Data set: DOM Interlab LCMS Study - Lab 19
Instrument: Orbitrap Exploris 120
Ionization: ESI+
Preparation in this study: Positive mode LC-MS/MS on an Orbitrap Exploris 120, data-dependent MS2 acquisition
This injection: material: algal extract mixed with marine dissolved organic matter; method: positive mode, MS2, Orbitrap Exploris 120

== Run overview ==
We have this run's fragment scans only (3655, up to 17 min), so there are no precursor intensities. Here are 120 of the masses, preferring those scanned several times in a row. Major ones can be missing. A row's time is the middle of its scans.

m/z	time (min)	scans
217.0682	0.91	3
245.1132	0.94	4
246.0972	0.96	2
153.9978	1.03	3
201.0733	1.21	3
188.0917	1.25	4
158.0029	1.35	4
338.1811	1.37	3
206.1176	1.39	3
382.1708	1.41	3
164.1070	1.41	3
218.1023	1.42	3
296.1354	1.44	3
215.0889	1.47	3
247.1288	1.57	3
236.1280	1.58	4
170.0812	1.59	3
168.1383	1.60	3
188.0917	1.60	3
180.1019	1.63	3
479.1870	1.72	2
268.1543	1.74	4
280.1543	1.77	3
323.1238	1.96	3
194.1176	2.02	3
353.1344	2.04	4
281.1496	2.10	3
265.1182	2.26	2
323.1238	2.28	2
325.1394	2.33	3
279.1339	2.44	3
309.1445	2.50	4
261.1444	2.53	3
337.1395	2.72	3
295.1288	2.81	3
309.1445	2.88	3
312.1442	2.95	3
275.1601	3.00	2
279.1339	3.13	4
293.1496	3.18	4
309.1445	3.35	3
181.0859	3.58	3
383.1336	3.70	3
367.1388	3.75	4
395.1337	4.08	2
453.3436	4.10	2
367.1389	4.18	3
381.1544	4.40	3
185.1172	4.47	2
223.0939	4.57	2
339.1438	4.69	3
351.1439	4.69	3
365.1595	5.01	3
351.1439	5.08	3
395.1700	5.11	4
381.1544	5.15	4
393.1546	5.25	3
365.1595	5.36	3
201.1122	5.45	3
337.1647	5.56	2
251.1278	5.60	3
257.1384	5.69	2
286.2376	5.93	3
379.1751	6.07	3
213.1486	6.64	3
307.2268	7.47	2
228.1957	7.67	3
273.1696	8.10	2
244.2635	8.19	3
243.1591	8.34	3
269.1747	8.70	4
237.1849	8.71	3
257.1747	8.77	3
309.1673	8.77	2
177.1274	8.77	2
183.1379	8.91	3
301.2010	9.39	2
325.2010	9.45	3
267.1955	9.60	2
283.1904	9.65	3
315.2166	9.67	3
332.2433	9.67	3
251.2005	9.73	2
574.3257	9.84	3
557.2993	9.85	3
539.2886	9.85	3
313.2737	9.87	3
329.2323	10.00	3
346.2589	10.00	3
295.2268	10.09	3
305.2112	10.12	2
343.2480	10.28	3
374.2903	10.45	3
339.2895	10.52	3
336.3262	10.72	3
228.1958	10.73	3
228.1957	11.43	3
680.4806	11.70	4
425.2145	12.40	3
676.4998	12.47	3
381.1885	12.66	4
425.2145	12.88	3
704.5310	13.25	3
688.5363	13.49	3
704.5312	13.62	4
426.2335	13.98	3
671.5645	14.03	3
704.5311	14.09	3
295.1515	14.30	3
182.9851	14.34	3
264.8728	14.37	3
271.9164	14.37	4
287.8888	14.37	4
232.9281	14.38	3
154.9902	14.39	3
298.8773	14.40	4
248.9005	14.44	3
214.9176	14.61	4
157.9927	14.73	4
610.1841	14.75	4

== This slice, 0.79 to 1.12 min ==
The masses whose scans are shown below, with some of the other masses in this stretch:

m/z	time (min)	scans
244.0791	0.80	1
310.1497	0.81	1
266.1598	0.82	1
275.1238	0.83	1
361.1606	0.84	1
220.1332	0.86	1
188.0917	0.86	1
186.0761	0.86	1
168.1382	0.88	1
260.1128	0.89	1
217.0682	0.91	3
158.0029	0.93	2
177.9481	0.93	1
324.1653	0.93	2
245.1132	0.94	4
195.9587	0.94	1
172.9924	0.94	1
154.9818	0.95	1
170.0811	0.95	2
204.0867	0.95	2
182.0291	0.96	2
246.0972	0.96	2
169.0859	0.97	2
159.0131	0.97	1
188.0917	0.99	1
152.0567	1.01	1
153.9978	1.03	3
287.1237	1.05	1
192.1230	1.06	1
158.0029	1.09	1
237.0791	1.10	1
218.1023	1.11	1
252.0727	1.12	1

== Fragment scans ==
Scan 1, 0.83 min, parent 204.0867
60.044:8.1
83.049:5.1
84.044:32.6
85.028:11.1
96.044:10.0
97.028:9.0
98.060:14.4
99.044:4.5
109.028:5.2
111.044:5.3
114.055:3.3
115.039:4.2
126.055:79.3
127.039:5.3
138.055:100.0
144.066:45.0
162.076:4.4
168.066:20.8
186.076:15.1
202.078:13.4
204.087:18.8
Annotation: N-acetylglucosamine, C8H15NO6, [M+H-H2O]+, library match (level 2). SMILES CC(O)=NC1C(O)OC(CO)C(O)C1O Could also be N-Acetyl-D-Mannosamine (CC(=O)NC(C=O)C(O)C(O)C(O)CO). Class: Organic oxygen compounds / Organooxygen compounds.
Fragment ions: 60.044 C2H6NO+; 84.044 C4H6NO+; 96.044 C5H6NO+; 97.028 C5H5O2+; 98.060 C5H8NO+; 99.044 C5H7O2+; 109.028 C6H5O2+; 114.055 C5H8NO2+; 126.055 C6H8NO2+; 127.039 C6H7O3+; 138.055 C7H8NO2+; 144.066 C6H10NO3+; 162.076 C6H12NO4+; 168.066 C8H10NO3+; 186.076 C8H12NO4+; 204.087 C8H14NO5+ (precursor)

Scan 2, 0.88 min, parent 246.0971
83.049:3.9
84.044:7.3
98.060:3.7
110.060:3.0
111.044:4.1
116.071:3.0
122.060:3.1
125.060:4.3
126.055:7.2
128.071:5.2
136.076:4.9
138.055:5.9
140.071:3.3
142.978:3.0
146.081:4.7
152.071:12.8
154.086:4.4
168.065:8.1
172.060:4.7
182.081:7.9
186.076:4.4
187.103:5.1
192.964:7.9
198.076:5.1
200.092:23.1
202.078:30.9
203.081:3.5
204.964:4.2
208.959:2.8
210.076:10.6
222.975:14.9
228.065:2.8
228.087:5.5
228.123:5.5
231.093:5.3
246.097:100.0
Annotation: Likely formula C10H15NO6 ([M+H]+, ion C10H16NO6+).
Chance of each structure for C10H15NO6 [M+H]+: Mycosporine glycine, COC1=C(NCC(=O)O)CC(O)(CO)CC1=O: 0.27; O=C(O)CCC(C(=O)O)N1CCCC1C(=O)O: 0.03; other: 0.70
Fragment ions: 83.049 C5H7O+; 84.044 C4H6NO+; 98.060 C5H8NO+; 110.060 C6H8NO+; 111.044 C6H7O2+; 116.071 C5H10NO2+; 122.060 C7H8NO+; 125.060 C7H9O2+; 126.055 C6H8NO2+; 128.071 C6H10NO2+; 136.076 C8H10NO+; 138.055 C7H8NO2+; 140.071 C7H10NO2+; 146.081 C6H12NO3+; 152.071 C8H10NO2+; 154.086 C8H12NO2+; 168.065 C8H10NO3+; 172.060 C7H10NO4+; 182.081 C9H12NO3+; 186.076 C8H12NO4+; 198.076 C9H12NO4+; 200.092 C9H14NO4+; 210.076 C10H12NO4+; 228.087 C10H14NO5+; 246.097 C10H16NO6+ (precursor)

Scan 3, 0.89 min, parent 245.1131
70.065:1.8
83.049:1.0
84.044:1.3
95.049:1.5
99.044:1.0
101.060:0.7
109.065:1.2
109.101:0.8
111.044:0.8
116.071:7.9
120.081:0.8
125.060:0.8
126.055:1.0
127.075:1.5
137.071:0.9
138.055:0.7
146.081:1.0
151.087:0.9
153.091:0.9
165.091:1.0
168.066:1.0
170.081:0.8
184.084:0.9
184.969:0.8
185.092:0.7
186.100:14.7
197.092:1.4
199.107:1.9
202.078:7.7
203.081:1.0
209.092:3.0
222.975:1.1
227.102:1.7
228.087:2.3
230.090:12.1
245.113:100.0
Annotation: [M+H]+ of C10H16N2O5, probably palythine, COC1C(=N)CC(O)(CO)CC1=NCC(=O)O. Class: Carboxylic acids and derivatives.
Chance of each structure for C10H16N2O5 [M+H]+: palythine, COC1C(=N)CC(O)(CO)CC1=NCC(=O)O: 0.80; other: 0.20
Fragment ions: 70.065 C4H8N+; 83.049 C5H7O+; 84.044 C4H6NO+; 95.049 C6H7O+; 99.044 C5H7O2+; 101.060 C5H9O2+; 109.065 C7H9O+; 109.101 C8H13+; 111.044 C6H7O2+; 116.071 C5H10NO2+; 120.081 C8H10N+; 125.060 C7H9O2+; 126.055 C6H8NO2+; 127.075 C7H11O2+; 137.071 C7H9N2O+; 138.055 C7H8NO2+; 146.081 C6H12NO3+; 151.087 C8H11N2O+; 153.091 C9H13O2+; 168.066 C8H10NO3+; 170.081 C8H12NO3+; 185.092 C8H13N2O3+ (piece *N=C1CC(O)(CO)CC(=N)C1OC); 197.092 C9H13N2O3+; 199.107 C9H15N2O3+; 209.092 C10H13N2O3+; 227.102 C10H15N2O4+; 228.087 C10H14NO5+; 230.090 C9H14N2O5+•; 245.113 C10H17N2O5+ (precursor)

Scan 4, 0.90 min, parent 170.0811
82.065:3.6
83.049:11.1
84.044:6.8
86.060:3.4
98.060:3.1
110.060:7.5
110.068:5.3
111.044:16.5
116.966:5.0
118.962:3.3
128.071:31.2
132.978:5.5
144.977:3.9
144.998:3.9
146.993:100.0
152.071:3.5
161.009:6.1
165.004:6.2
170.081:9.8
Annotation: Composition C8H12NO3+; not identified further.

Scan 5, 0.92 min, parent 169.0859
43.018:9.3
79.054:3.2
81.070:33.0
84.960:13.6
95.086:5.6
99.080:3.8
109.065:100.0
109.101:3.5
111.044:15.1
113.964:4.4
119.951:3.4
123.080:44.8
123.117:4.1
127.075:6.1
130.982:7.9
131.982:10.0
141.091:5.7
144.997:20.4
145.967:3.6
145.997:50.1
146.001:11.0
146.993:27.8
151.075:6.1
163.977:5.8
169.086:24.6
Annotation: Likely formula C9H12O3 ([M+H]+, ion C9H13O3+).
Chance of each structure for C9H12O3 [M+H]+: 3-methyl-2-(3-oxobutyl)-2H-furan-5-one, CC(=O)CCC1OC(=O)C=C1C: 0.18; 3,5-dimethyl-5-(2-oxopropyl)furan-2-one, CC(=O)CC1(C)C=C(C)C(=O)O1: 0.14; CC(=O)CCC1=C(C)COC1=O (in silico): 0.07; CC(=O)CC1OC(=O)C(C)=C1C (in silico): 0.03; other: 0.58
Fragment ions: 43.018 C2H3O+; 81.070 C6H9+; 95.086 C7H11+; 109.065 C7H9O+; 111.044 C6H7O2+; 127.075 C7H11O2+; 141.091 C8H13O2+; 151.075 C9H11O2+; 169.086 C9H13O3+ (precursor)

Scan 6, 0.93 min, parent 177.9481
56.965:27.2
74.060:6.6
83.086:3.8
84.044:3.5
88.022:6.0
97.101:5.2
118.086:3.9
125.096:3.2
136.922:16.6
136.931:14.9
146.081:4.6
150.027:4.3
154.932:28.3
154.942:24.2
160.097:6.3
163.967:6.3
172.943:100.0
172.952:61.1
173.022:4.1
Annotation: Formula: undetermined. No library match.

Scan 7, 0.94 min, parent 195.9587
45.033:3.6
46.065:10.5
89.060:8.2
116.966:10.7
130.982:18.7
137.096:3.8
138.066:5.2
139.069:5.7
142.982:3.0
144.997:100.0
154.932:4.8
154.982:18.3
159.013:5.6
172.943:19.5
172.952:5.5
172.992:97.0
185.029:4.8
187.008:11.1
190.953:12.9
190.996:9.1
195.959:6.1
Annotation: Formula: undetermined. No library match.

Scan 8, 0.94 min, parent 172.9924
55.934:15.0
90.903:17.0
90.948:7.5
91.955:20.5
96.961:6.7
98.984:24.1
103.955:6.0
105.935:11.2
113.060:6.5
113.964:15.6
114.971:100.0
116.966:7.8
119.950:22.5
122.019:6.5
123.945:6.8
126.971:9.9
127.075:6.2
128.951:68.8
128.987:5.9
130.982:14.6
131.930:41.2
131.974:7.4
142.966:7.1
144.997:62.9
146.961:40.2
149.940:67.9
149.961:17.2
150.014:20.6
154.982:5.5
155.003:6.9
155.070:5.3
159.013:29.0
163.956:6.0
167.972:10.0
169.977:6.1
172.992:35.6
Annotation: Reads as inorganic or metal-containing ion.

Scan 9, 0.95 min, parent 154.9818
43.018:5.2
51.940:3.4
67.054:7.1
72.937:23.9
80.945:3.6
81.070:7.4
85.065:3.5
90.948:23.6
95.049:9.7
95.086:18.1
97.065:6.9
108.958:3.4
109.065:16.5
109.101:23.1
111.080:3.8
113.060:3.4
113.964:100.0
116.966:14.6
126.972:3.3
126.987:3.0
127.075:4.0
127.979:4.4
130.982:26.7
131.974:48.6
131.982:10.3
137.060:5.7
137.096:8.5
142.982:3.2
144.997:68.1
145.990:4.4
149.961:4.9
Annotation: Probably not a sample metabolite as such: chromium adduct ion, CrC7H5N+.

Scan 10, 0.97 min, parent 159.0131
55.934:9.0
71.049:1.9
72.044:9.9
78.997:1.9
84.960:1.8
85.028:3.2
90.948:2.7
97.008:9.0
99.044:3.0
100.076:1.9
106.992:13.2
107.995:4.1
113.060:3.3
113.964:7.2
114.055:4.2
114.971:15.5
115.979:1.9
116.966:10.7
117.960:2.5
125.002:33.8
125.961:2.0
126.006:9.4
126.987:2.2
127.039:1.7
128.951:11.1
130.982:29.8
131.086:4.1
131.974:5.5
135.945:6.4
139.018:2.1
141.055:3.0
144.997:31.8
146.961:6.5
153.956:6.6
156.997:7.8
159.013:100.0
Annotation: Reads as inorganic or metal-containing ion. This scan alone may not settle the call.

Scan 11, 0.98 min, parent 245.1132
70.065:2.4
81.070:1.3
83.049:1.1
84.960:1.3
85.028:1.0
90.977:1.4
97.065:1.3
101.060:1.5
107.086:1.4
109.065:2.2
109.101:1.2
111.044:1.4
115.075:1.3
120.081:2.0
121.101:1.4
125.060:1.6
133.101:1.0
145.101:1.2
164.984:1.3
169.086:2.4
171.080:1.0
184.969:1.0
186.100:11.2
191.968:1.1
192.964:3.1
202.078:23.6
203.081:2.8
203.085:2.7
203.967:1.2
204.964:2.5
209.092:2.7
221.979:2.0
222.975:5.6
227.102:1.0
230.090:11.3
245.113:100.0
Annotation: Composition C10H17N2O5+; not identified further.

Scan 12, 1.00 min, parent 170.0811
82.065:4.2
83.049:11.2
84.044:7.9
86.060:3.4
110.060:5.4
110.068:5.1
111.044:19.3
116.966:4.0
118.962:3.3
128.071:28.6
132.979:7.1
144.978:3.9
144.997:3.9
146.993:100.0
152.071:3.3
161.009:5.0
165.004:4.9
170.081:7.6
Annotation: Composition C8H12NO3+; not identified further. Much of the strong signal is not assigned to this ion.

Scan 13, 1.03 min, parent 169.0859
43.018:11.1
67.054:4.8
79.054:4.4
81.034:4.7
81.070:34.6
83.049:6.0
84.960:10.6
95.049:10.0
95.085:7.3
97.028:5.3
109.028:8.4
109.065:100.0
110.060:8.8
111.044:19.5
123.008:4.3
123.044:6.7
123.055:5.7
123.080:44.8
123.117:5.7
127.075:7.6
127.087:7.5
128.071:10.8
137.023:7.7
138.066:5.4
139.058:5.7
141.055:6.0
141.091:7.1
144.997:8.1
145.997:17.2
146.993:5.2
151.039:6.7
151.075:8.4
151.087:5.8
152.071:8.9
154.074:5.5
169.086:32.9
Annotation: Likely formula C9H12O3 ([M+H]+, ion C9H13O3+).
Fragment ions: 43.018 C2H3O+; 67.054 C5H7+; 79.054 C6H7+; 81.034 C5H5O+; 81.070 C6H9+; 83.049 C5H7O+; 95.049 C6H7O+; 95.085 C7H11+; 97.028 C5H5O2+; 109.028 C6H5O2+; 109.065 C7H9O+; 111.044 C6H7O2+; 123.044 C7H7O2+; 127.075 C7H11O2+; 141.055 C7H9O3+; 141.091 C8H13O2+; 151.075 C9H11O2+; 169.086 C9H13O3+ (precursor)

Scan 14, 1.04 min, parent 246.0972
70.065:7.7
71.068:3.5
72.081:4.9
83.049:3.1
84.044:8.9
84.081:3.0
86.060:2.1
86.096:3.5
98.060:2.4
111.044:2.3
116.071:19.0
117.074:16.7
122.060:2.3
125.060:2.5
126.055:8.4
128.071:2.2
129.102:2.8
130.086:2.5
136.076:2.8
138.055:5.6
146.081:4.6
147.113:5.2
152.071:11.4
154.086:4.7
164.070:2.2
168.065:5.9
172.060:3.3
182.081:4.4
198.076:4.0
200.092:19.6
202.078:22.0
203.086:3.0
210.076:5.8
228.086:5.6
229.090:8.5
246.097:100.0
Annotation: Composition C10H16NO6+; not identified further.
Fragment ions: 70.065 C4H8N+; 72.081 C4H10N+; 83.049 C5H7O+; 84.044 C4H6NO+; 84.081 C5H10N+; 86.060 C4H8NO+; 86.096 C5H12N+; 98.060 C5H8NO+; 111.044 C6H7O2+; 116.071 C5H10NO2+; 122.060 C7H8NO+; 125.060 C7H9O2+; 126.055 C6H8NO2+; 128.071 C6H10NO2+; 130.086 C6H12NO2+; 136.076 C8H10NO+; 138.055 C7H8NO2+; 146.081 C6H12NO3+; 152.071 C8H10NO2+; 154.086 C8H12NO2+; 164.070 C9H10NO2+; 168.065 C8H10NO3+; 172.060 C7H10NO4+; 182.081 C9H12NO3+; 198.076 C9H12NO4+; 200.092 C9H14NO4+; 210.076 C10H12NO4+; 228.086 C10H14NO5+; 246.097 C10H16NO6+ (precursor)

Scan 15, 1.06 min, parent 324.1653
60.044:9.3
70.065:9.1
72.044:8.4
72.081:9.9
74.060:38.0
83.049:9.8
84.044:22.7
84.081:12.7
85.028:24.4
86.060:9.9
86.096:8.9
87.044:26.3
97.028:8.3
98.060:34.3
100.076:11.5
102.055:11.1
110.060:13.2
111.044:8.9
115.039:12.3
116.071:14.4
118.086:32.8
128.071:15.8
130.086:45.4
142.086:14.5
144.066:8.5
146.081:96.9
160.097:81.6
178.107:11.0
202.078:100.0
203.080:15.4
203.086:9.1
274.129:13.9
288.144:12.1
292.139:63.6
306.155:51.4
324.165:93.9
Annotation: Best ion formula, uncertain: C13H26NO8+.
Fragment ions: 60.044 C2H6NO+; 70.065 C4H8N+; 72.044 C3H6NO+; 72.081 C4H10N+; 74.060 C3H8NO+; 83.049 C5H7O+; 84.044 C4H6NO+; 84.081 C5H10N+; 85.028 C4H5O2+; 86.060 C4H8NO+; 86.096 C5H12N+; 87.044 C4H7O2+; 97.028 C5H5O2+; 98.060 C5H8NO+; 100.076 C5H10NO+; 102.055 C4H8NO2+; 110.060 C6H8NO+; 111.044 C6H7O2+; 115.039 C5H7O3+; 116.071 C5H10NO2+; 118.086 C5H12NO2+; 128.071 C6H10NO2+; 130.086 C6H12NO2+; 142.086 C7H12NO2+; 144.066 C6H10NO3+; 146.081 C6H12NO3+; 160.097 C7H14NO3+; 178.107 C7H16NO4+; 274.129 C12H20NO6+; 288.144 C13H22NO6+; 292.139 C12H22NO7+; 306.155 C13H24NO7+; 324.165 C13H26NO8+ (precursor)

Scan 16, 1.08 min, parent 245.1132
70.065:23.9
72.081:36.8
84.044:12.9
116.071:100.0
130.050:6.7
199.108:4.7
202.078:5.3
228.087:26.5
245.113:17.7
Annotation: Tentatively gamma-Glutamylproline, NC(CCC(=O)N1CCCC1C(=O)O)C(=O)O (C10H16N2O5, [M+H]+). Class: Carboxylic acids and derivatives.
Chance of each structure for C10H16N2O5 [M+H]+: gamma-Glutamylproline, NC(CCC(=O)N1CCCC1C(=O)O)C(=O)O: 0.52; Glu-Pro, NC(CCC(=O)O)C(=O)N1CCCC1C(=O)O: 0.07; other: 0.41
Fragment ions: 70.065 C4H8N+; 72.081 C4H10N+; 84.044 C4H6NO+; 116.071 C5H10NO2+; 130.050 C5H8NO3+; 199.108 C9H15N2O3+; 228.087 C10H14NO5+; 245.113 C10H17N2O5+ (precursor)

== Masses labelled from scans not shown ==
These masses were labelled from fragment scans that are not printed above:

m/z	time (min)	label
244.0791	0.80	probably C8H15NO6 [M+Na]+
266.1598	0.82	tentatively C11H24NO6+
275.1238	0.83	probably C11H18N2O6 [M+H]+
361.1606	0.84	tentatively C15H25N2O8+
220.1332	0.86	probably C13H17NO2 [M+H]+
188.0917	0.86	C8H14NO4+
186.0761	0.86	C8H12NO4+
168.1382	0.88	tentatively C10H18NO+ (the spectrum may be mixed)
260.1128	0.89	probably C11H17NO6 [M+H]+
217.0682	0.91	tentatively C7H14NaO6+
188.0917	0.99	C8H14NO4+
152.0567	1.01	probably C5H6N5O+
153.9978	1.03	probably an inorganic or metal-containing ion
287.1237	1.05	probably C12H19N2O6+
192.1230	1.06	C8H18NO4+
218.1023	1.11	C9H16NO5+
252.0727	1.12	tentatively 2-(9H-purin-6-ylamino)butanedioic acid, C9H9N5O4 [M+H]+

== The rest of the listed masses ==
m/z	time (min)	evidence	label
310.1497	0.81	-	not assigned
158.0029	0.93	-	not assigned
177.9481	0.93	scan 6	not assigned
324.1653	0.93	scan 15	tentatively C13H26NO8+
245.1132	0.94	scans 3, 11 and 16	likely palythine, C10H16N2O5 [M+H]+
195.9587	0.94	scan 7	not assigned
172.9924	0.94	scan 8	probably an inorganic or metal-containing ion
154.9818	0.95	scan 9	probably a chromium adduct ion
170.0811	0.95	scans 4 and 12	probably C8H12NO3+
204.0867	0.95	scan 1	putatively N-acetylglucosamine or an isomer, C8H15NO6 [M+H-H2O]+
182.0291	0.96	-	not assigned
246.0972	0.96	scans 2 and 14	probably C10H15NO6 [M+H]+
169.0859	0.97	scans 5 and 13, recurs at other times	probably C9H12O3 [M+H]+ (perhaps background, or a peak's tail)
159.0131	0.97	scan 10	probably an inorganic or metal-containing ion
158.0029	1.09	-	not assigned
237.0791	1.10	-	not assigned